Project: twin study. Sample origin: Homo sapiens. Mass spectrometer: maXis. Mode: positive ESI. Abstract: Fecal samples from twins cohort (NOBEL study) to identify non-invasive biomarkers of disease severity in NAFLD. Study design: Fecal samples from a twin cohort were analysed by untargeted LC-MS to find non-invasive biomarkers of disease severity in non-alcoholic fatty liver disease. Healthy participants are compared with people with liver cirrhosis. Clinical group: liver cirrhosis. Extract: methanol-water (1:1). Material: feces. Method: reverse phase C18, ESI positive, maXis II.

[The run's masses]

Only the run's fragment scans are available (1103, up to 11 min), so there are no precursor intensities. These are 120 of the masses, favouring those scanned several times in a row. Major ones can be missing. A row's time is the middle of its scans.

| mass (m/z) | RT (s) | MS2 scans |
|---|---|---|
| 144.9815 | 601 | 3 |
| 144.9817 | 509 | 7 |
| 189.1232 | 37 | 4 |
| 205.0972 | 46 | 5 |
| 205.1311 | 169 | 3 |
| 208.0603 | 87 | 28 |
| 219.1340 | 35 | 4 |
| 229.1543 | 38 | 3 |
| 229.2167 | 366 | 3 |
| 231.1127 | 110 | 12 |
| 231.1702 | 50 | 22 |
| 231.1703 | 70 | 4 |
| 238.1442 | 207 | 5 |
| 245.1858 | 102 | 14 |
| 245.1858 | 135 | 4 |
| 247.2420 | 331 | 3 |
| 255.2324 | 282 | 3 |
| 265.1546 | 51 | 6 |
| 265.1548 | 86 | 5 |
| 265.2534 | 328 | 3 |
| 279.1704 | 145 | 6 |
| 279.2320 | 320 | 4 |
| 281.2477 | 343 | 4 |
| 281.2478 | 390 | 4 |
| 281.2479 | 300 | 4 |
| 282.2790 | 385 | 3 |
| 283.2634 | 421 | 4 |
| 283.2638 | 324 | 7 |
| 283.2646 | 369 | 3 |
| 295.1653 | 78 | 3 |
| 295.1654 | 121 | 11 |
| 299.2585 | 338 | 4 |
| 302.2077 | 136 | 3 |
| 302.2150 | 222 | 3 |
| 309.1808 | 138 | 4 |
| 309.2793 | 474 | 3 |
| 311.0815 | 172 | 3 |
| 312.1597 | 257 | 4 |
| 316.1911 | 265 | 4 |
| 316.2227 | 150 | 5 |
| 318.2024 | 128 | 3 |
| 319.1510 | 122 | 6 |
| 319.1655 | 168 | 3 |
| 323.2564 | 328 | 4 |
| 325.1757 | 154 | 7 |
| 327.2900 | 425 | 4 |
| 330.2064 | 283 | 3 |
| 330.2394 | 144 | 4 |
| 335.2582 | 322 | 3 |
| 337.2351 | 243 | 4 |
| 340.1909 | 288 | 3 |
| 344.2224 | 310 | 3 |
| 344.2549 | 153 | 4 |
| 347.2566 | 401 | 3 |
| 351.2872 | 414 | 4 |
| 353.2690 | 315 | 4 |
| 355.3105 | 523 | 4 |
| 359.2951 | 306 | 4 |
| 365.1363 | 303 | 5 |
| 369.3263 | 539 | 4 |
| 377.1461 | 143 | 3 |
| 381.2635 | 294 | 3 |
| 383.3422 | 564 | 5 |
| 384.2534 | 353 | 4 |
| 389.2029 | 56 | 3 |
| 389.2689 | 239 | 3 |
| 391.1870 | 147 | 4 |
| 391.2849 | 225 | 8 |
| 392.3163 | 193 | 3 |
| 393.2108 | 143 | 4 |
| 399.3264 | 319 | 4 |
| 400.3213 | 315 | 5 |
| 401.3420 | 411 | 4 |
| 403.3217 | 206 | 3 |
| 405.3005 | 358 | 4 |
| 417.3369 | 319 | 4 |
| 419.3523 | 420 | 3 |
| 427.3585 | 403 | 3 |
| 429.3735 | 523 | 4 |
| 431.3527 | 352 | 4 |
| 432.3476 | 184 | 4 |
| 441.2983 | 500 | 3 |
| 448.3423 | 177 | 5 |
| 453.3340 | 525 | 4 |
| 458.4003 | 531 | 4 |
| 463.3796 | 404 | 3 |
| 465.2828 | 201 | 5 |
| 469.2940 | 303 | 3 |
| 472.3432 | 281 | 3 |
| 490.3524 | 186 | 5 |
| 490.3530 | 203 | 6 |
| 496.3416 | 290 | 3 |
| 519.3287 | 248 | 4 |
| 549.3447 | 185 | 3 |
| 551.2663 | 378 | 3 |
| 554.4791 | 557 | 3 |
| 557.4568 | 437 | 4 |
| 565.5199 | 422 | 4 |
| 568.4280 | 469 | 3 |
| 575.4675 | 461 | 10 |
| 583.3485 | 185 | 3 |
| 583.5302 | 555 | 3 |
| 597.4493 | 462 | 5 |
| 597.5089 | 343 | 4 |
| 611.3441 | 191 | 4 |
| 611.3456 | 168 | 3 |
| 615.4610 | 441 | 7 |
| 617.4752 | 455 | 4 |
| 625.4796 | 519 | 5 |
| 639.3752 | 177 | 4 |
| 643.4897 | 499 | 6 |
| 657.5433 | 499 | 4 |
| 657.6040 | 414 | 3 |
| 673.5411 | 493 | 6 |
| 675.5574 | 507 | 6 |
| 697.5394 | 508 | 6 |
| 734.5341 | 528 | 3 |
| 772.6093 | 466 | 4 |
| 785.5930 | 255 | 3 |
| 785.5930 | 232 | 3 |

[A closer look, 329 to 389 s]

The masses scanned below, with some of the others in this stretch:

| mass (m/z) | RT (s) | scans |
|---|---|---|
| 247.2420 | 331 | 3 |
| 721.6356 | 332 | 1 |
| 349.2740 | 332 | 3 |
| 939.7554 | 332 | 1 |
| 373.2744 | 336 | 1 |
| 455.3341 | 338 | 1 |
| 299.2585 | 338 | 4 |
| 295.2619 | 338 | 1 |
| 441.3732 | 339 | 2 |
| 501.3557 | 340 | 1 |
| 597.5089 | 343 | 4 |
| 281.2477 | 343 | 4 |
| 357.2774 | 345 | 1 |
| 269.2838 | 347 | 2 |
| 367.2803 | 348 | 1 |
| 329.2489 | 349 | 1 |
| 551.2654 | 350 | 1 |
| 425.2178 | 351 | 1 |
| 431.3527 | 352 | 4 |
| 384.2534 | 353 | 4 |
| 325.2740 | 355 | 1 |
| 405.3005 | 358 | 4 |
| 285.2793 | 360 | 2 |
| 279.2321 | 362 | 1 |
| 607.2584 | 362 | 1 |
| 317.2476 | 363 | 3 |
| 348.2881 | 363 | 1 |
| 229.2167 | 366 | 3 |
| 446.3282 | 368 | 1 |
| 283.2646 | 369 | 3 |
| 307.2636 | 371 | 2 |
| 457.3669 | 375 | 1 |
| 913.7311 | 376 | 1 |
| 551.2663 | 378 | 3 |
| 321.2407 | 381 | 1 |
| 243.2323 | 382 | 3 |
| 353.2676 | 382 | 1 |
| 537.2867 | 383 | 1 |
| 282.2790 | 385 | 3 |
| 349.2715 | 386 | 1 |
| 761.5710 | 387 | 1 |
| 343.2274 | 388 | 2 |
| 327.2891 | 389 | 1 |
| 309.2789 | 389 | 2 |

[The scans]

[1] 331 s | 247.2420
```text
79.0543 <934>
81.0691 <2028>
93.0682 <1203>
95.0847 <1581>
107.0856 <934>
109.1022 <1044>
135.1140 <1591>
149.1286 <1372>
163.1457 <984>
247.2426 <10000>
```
Ion formula C18H31+; adduct and structure open. This scan alone may not settle the call.

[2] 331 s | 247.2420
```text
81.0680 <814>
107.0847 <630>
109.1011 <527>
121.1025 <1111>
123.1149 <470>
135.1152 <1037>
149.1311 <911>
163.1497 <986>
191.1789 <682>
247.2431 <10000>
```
Ion formula C18H31+; adduct and structure open. This scan alone may not settle the call.

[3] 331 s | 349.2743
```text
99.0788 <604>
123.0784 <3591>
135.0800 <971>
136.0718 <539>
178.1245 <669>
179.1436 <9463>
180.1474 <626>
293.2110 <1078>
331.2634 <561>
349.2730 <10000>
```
Best ion formula, uncertain: C22H37O3+. This scan alone may not settle the call.
Annotated peaks:
135.0800 C9H11O+
179.1436 C12H19O+
293.2110 C18H29O3+ (C4H8 lost)
331.2634 C22H35O2+ (H2O lost)
349.2730 C22H37O3+ (precursor)

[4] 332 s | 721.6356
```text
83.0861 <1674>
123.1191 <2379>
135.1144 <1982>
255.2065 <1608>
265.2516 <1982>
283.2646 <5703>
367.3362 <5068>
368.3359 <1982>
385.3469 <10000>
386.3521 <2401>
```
Best ion formula, uncertain: C45H85O6+.

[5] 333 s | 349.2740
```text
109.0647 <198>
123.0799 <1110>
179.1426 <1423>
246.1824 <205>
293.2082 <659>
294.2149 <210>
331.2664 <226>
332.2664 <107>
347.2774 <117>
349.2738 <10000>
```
Best ion formula, uncertain: C22H37O3+. This scan alone may not settle the call.
Annotated peaks:
109.0647 C7H9O+
123.0799 C8H11O+
179.1426 C12H19O+
349.2738 C22H37O3+ (precursor)

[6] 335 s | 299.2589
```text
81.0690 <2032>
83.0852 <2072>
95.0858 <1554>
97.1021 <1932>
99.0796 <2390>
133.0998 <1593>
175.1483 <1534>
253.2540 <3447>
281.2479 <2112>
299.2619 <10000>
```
Mass differences fit H2O to 281.2479, CH2O2 to 253.2540. By mass alone: 95.0858 C7H11+, 83.0852 C6H11+, 81.0690 C6H9+.

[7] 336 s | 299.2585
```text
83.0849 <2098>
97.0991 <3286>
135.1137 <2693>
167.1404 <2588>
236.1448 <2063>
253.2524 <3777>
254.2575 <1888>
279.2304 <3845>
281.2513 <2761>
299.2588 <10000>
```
Ion formula C18H35O3+; adduct and structure open.

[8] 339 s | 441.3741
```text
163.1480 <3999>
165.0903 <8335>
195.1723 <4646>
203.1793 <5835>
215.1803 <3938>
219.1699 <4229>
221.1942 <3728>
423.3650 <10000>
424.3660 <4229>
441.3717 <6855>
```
Ion formula C30H49O2+; adduct and structure open.

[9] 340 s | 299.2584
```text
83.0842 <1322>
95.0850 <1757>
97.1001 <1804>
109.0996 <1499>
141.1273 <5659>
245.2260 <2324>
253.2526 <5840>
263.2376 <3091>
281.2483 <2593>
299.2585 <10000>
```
Ion formula C18H35O3+; adduct and structure open.
Annotated peaks:
95.0850 C7H11+
97.1001 C7H13+
141.1273 C9H17O+
245.2260 C18H29+ (3 H2O lost)
253.2526 C17H33O+ (CH2O2 lost)
263.2376 C18H31O+ (2 H2O lost)
281.2483 C18H33O2+ (H2O lost)
299.2585 C18H35O3+ (precursor)

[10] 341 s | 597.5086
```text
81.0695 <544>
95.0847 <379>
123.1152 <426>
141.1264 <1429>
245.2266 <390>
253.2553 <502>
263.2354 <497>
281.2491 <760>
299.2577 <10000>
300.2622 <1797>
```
Ion formula C36H69O6+; adduct and structure open. Class: Fatty Acyls.
Annotated peaks:
81.0695 C6H9+
141.1264 C9H17O+
263.2354 C18H31O+
299.2577 C18H35O3+

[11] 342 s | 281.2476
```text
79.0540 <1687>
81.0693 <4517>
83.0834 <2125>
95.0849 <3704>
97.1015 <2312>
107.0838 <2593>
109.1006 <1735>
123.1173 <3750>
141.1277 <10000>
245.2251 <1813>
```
Ion formula C18H33O2+; adduct and structure open.
Annotated peaks:
79.0540 C6H7+
81.0693 C6H9+
95.0849 C7H11+
97.1015 C7H13+
109.1006 C8H13+
123.1173 C9H15+
141.1277 C9H17O+
245.2251 C18H29+ (2 H2O lost)

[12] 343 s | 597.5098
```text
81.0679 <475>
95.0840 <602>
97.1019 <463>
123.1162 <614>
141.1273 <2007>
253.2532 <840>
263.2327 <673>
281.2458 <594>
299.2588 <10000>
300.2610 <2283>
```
Ion formula C36H69O6+; adduct and structure open. Class: Fatty Acyls.
Annotated peaks:
97.1019 C7H13+
123.1162 C9H15+
141.1273 C9H17O+
253.2532 C17H33O+
281.2458 C18H33O2+
299.2588 C18H35O3+

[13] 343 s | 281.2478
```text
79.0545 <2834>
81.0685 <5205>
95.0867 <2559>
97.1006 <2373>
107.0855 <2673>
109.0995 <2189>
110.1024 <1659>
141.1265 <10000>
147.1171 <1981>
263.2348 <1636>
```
Ion formula C18H33O2+; adduct and structure open.
Annotated peaks:
79.0545 C6H7+
97.1006 C7H13+
107.0855 C8H11+
141.1265 C9H17O+
147.1171 C11H15+
263.2348 C18H31O+ (H2O lost)

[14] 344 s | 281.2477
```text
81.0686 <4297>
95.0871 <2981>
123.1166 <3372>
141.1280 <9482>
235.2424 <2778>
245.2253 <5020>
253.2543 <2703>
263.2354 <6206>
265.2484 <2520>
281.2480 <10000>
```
Ion formula C18H33O2+; adduct and structure open.
Annotated peaks:
81.0686 C6H9+
123.1166 C9H15+
141.1280 C9H17O+
235.2424 C17H31+ (CH2O2 lost)
245.2253 C18H29+ (2 H2O lost)
263.2354 C18H31O+ (H2O lost)
281.2480 C18H33O2+ (precursor)

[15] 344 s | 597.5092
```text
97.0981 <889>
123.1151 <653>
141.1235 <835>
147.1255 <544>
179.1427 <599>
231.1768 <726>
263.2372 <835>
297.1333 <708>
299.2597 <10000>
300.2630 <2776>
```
Best ion formula, uncertain: C36H69O6+. This scan alone may not settle the call.

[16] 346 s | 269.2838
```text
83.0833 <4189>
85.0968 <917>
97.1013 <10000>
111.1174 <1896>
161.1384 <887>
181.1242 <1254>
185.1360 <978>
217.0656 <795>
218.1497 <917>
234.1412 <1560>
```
Ion C18H37O+, likely [M+H]+ of C18H36O; structure open.
Annotated peaks:
97.1013 C7H13+
111.1174 C8H15+

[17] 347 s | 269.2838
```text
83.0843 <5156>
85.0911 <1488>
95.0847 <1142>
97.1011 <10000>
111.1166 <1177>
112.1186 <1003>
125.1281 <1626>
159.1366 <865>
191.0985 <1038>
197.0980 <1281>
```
Tentatively the lipid FOH 18:1 (C18H36O, [M+H]+).
Annotated peaks:
83.0843 C6H11+
95.0847 C7H11+
97.1011 C7H13+
111.1166 C8H15+

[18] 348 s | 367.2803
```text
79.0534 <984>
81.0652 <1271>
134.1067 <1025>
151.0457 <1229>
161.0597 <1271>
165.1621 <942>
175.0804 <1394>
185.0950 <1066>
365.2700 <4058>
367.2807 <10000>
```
Best ion formula, uncertain: C20H40NaO4+. This ion alone may not settle the call.

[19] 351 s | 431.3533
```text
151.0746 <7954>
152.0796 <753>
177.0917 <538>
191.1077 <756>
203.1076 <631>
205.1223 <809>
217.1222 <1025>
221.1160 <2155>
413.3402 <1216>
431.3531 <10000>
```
Ion C28H47O3+, likely [M+H]+ of C28H46O3; structure open.
Annotated peaks:
151.0746 C9H11O2+
177.0917 C11H13O2+
205.1223 C13H17O2+
217.1222 C14H17O2+
221.1160 C13H17O3+
413.3402 C28H45O2+ (H2O lost)
431.3531 C28H47O3+ (precursor)
Possible structures for C28H46O3 [M+H]+ (probability):
Cc1c(O)cc2c(c1C)OC(C)(C(=O)CCC(C)CCCC(C)CCCC(C)C)CC2 (in silico) (0.08)
Cc1c(O)cc2c(c1C)OC(C)(CCCC(C)CCCC(C)CCCC(C)C)CC2=O (0.04)
not listed (0.88)

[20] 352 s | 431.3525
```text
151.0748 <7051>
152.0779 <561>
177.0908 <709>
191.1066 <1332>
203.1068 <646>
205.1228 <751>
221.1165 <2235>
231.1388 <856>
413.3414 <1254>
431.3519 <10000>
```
Ion formula C28H47O3+; adduct and structure open.
Annotated peaks:
151.0748 C9H11O2+
177.0908 C11H13O2+
191.1066 C12H15O2+
203.1068 C13H15O2+
205.1228 C13H17O2+
221.1165 C13H17O3+
231.1388 C15H19O2+
413.3414 C28H45O2+ (H2O lost)
431.3519 C28H47O3+ (precursor)

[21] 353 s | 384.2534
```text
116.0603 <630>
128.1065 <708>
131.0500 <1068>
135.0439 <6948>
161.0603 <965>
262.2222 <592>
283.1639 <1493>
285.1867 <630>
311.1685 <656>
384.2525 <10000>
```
Likely guineensine, CC(C)CNC(=O)C=CC=CCCCCCCC=Cc1ccc2c(c1)OCO2 or a close isomer (C24H33NO3, [M+H]+). Class: Benzodioxoles.
Annotated peaks:
128.1065 C7H14NO+
135.0439 C8H7O2+
161.0603 C10H9O2+
384.2525 C24H34NO3+ (precursor)
Possible structures for C24H33NO3 [M+H]+ (probability):
guineensine, CC(C)CNC(=O)C=CC=CCCCCCCC=Cc1ccc2c(c1)OCO2 (0.26)
CCC(C)NC(=O)C=CC=CCCCCCCC=Cc1ccc2c(c1)OCO2 (0.07)
CC(C)CCNC(=O)C=CC=CCCCCCC=Cc1ccc2c(c1)OCO2 (0.03)
not listed (0.64)

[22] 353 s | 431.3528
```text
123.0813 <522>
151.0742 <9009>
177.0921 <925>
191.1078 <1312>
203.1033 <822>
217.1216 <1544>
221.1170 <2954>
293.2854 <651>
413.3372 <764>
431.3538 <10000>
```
Best ion formula, uncertain: C28H47O3+. This scan alone may not settle the call.
Annotated peaks:
151.0742 C9H11O2+
217.1216 C14H17O2+
221.1170 C13H17O3+
431.3538 C28H47O3+ (precursor)

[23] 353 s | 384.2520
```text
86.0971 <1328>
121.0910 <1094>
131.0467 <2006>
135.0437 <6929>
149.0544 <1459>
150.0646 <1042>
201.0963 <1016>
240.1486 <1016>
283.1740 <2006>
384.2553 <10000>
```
By mass alone: 86.0971 C5H12N+. Possible markers: 86.0971 (leucine or isoleucine immonium).

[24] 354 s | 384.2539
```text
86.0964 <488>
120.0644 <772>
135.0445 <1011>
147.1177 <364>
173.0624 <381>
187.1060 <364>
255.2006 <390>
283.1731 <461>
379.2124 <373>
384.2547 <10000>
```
Tentatively guineensine, CC(C)CNC(=O)C=CC=CCCCCCCC=Cc1ccc2c(c1)OCO2 or a related isomer (C24H33NO3, [M+H]+).

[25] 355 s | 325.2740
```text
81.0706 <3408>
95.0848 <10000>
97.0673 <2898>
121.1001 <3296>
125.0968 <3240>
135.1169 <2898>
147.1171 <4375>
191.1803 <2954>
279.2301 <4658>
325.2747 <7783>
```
Best ion formula, uncertain: C20H37O3+.

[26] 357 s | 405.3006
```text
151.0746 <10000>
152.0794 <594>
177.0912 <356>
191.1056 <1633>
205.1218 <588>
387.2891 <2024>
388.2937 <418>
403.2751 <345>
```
Ion formula C25H41O4+; adduct and structure open. Class: Prenol lipids.
Annotated peaks:
151.0746 C9H11O2+
191.1056 C12H15O2+
205.1218 C13H17O2+
387.2891 C25H39O3+ (H2O lost)

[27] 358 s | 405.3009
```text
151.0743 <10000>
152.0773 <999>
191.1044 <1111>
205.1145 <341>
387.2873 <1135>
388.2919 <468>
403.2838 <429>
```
Ion formula C25H41O4+; adduct and structure open. This scan alone may not settle the call.
Annotated peaks:
151.0743 C9H11O2+
387.2873 C25H39O3+ (H2O lost)
Possible structures for C25H40O4 [M+H]+ (probability):
11'-Carboxy-gamma-chromanol, Cc1c(O)cc2c(c1C)OC(C)(CCCC(C)CCCC(C)CCC(=O)O)CC2 (0.29)
CCCCCCC(C)(C)c1cc(O)c2c(c1)OC(C)(CO)C1CCC(CO)CC21 (0.03)
not listed (0.68)

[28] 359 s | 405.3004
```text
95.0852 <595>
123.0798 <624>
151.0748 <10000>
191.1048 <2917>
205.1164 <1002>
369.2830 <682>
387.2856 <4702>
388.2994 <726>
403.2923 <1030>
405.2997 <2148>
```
Ion formula C25H41O4+; adduct and structure open. This scan alone may not settle the call.
Annotated peaks:
95.0852 C7H11+
123.0798 C8H11O+
151.0748 C9H11O2+
405.2997 C25H41O4+ (precursor)
Possible structures for C25H40O4 [M+H]+ (probability):
11'-Carboxy-gamma-chromanol, Cc1c(O)cc2c(c1C)OC(C)(CCCC(C)CCCC(C)CCC(=O)O)CC2 (0.13)
methyl 2,4-dimethoxy-6-pentadec-8-enylbenzoate, CCCCCCC=CCCCCCCCc1cc(OC)cc(OC)c1C(=O)OC (0.05)
not listed (0.82)

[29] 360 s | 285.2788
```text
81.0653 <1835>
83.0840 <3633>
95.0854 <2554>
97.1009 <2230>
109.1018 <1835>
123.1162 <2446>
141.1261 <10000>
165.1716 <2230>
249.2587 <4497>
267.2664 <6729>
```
Ion C18H37O2+, likely [M+H]+ of C18H36O2; structure open.
Annotated peaks:
95.0854 C7H11+
97.1009 C7H13+
109.1018 C8H13+
123.1162 C9H15+
141.1261 C9H17O+
249.2587 C18H33+ (2 H2O lost)
267.2664 C18H35O+ (H2O lost)

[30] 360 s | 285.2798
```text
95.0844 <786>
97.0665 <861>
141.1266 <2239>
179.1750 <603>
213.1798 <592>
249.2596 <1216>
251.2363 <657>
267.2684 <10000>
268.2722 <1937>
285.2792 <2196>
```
Best ion formula, uncertain: C18H37O2+.
Annotated peaks:
95.0844 C7H11+
141.1266 C9H17O+
251.2363 C17H31O+
267.2684 C18H35O+ (H2O lost)
285.2792 C18H37O2+ (precursor)

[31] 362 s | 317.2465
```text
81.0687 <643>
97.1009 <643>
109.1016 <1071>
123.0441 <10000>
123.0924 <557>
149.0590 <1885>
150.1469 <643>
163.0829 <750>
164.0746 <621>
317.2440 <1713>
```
Ion C21H33O2+, likely [M+H]+ of C21H32O2; structure open.
Annotated peaks:
81.0687 C6H9+
97.1009 C7H13+
109.1016 C8H13+
123.0441 C7H7O2+
149.0590 C9H9O2+
317.2440 C21H33O2+ (precursor)
Possible structures for C21H32O2 [M+H]+ (probability):
urushiol III, CCCC=CCC=CCCCCCCCc1cccc(O)c1O (0.06)
5-pentadeca-9,12-dienylbenzene-1,3-diol, CCC=CCC=CCCCCCCCCc1cc(O)cc(O)c1 (0.05)
not listed (0.89)

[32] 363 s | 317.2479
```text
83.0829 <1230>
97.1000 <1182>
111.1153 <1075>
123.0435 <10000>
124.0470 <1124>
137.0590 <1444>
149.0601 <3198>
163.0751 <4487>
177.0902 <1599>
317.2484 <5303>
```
Ion formula C21H33O2+; adduct and structure open.
Annotated peaks:
97.1000 C7H13+
123.0435 C7H7O2+
137.0590 C8H9O2+
149.0601 C9H9O2+
163.0751 C10H11O2+
177.0902 C11H13O2+
317.2484 C21H33O2+ (precursor)

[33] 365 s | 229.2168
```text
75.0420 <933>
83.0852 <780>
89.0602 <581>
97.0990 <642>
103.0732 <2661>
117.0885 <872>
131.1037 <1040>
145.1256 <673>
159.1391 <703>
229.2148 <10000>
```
Ion C14H29O2+, likely [M+H]+ of C14H28O2; structure open.

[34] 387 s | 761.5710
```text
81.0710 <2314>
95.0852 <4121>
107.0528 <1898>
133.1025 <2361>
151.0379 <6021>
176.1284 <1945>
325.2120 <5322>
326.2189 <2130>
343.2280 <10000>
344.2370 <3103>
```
By mass alone: 95.0852 C7H11+.

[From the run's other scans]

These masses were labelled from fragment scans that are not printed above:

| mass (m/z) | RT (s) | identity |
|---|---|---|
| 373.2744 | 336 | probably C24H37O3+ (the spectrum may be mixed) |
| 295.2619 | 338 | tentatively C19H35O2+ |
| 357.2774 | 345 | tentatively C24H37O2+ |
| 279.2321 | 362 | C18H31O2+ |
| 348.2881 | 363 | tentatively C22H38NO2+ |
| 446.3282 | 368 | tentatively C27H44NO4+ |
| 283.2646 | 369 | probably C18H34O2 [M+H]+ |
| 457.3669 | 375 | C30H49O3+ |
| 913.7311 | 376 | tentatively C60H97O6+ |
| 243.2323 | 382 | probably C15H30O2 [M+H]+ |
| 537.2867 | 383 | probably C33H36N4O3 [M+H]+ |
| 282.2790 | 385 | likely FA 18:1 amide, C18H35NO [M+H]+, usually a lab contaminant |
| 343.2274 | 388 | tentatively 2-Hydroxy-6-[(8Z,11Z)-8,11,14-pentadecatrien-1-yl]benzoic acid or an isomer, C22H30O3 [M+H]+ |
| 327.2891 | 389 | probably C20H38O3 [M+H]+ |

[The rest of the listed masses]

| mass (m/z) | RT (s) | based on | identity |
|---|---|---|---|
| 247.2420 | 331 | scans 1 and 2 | probably C18H31+ |
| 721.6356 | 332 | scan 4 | tentatively C45H85O6+ |
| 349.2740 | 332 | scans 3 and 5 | tentatively C22H37O3+ |
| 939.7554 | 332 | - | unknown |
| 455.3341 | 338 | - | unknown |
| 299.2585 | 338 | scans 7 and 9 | probably C18H35O3+ |
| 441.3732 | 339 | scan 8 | probably C30H49O2+ |
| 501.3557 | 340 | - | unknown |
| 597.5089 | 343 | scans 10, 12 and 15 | C36H69O6+ |
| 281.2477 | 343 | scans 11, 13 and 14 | C18H33O2+ |
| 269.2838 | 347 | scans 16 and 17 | tentatively FOH 18:1, C18H36O [M+H]+ |
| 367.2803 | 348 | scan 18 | tentatively C20H40NaO4+ |
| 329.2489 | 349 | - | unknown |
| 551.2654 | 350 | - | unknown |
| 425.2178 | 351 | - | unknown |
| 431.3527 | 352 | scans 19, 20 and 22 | probably C28H46O3 [M+H]+ |
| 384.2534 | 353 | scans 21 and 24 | likely guineensine or an isomer, C24H33NO3 [M+H]+ |
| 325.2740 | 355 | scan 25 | tentatively C20H37O3+ |
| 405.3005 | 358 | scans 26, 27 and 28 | C25H41O4+ |
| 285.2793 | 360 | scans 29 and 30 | probably C18H36O2 [M+H]+ |
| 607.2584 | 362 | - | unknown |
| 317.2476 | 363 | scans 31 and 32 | probably C21H32O2 [M+H]+ |
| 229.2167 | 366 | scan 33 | probably C14H28O2 [M+H]+ |
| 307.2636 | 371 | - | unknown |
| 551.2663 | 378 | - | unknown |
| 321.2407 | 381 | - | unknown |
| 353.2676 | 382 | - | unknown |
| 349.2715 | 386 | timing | probably [M+Na]+ of the molecule that gives 327.2891 (C20H38O3) |
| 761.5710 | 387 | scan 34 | unknown |
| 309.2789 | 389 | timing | probably [M+H-H2O]+ of the molecule that gives 327.2891 (C20H38O3) |

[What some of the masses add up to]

- At 389 s, 3 masses probably come from one molecule, C20H38O3: 327.2891 [M+H]+, 349.2715 [M+Na]+ and 309.2789 [M+H-H2O]+.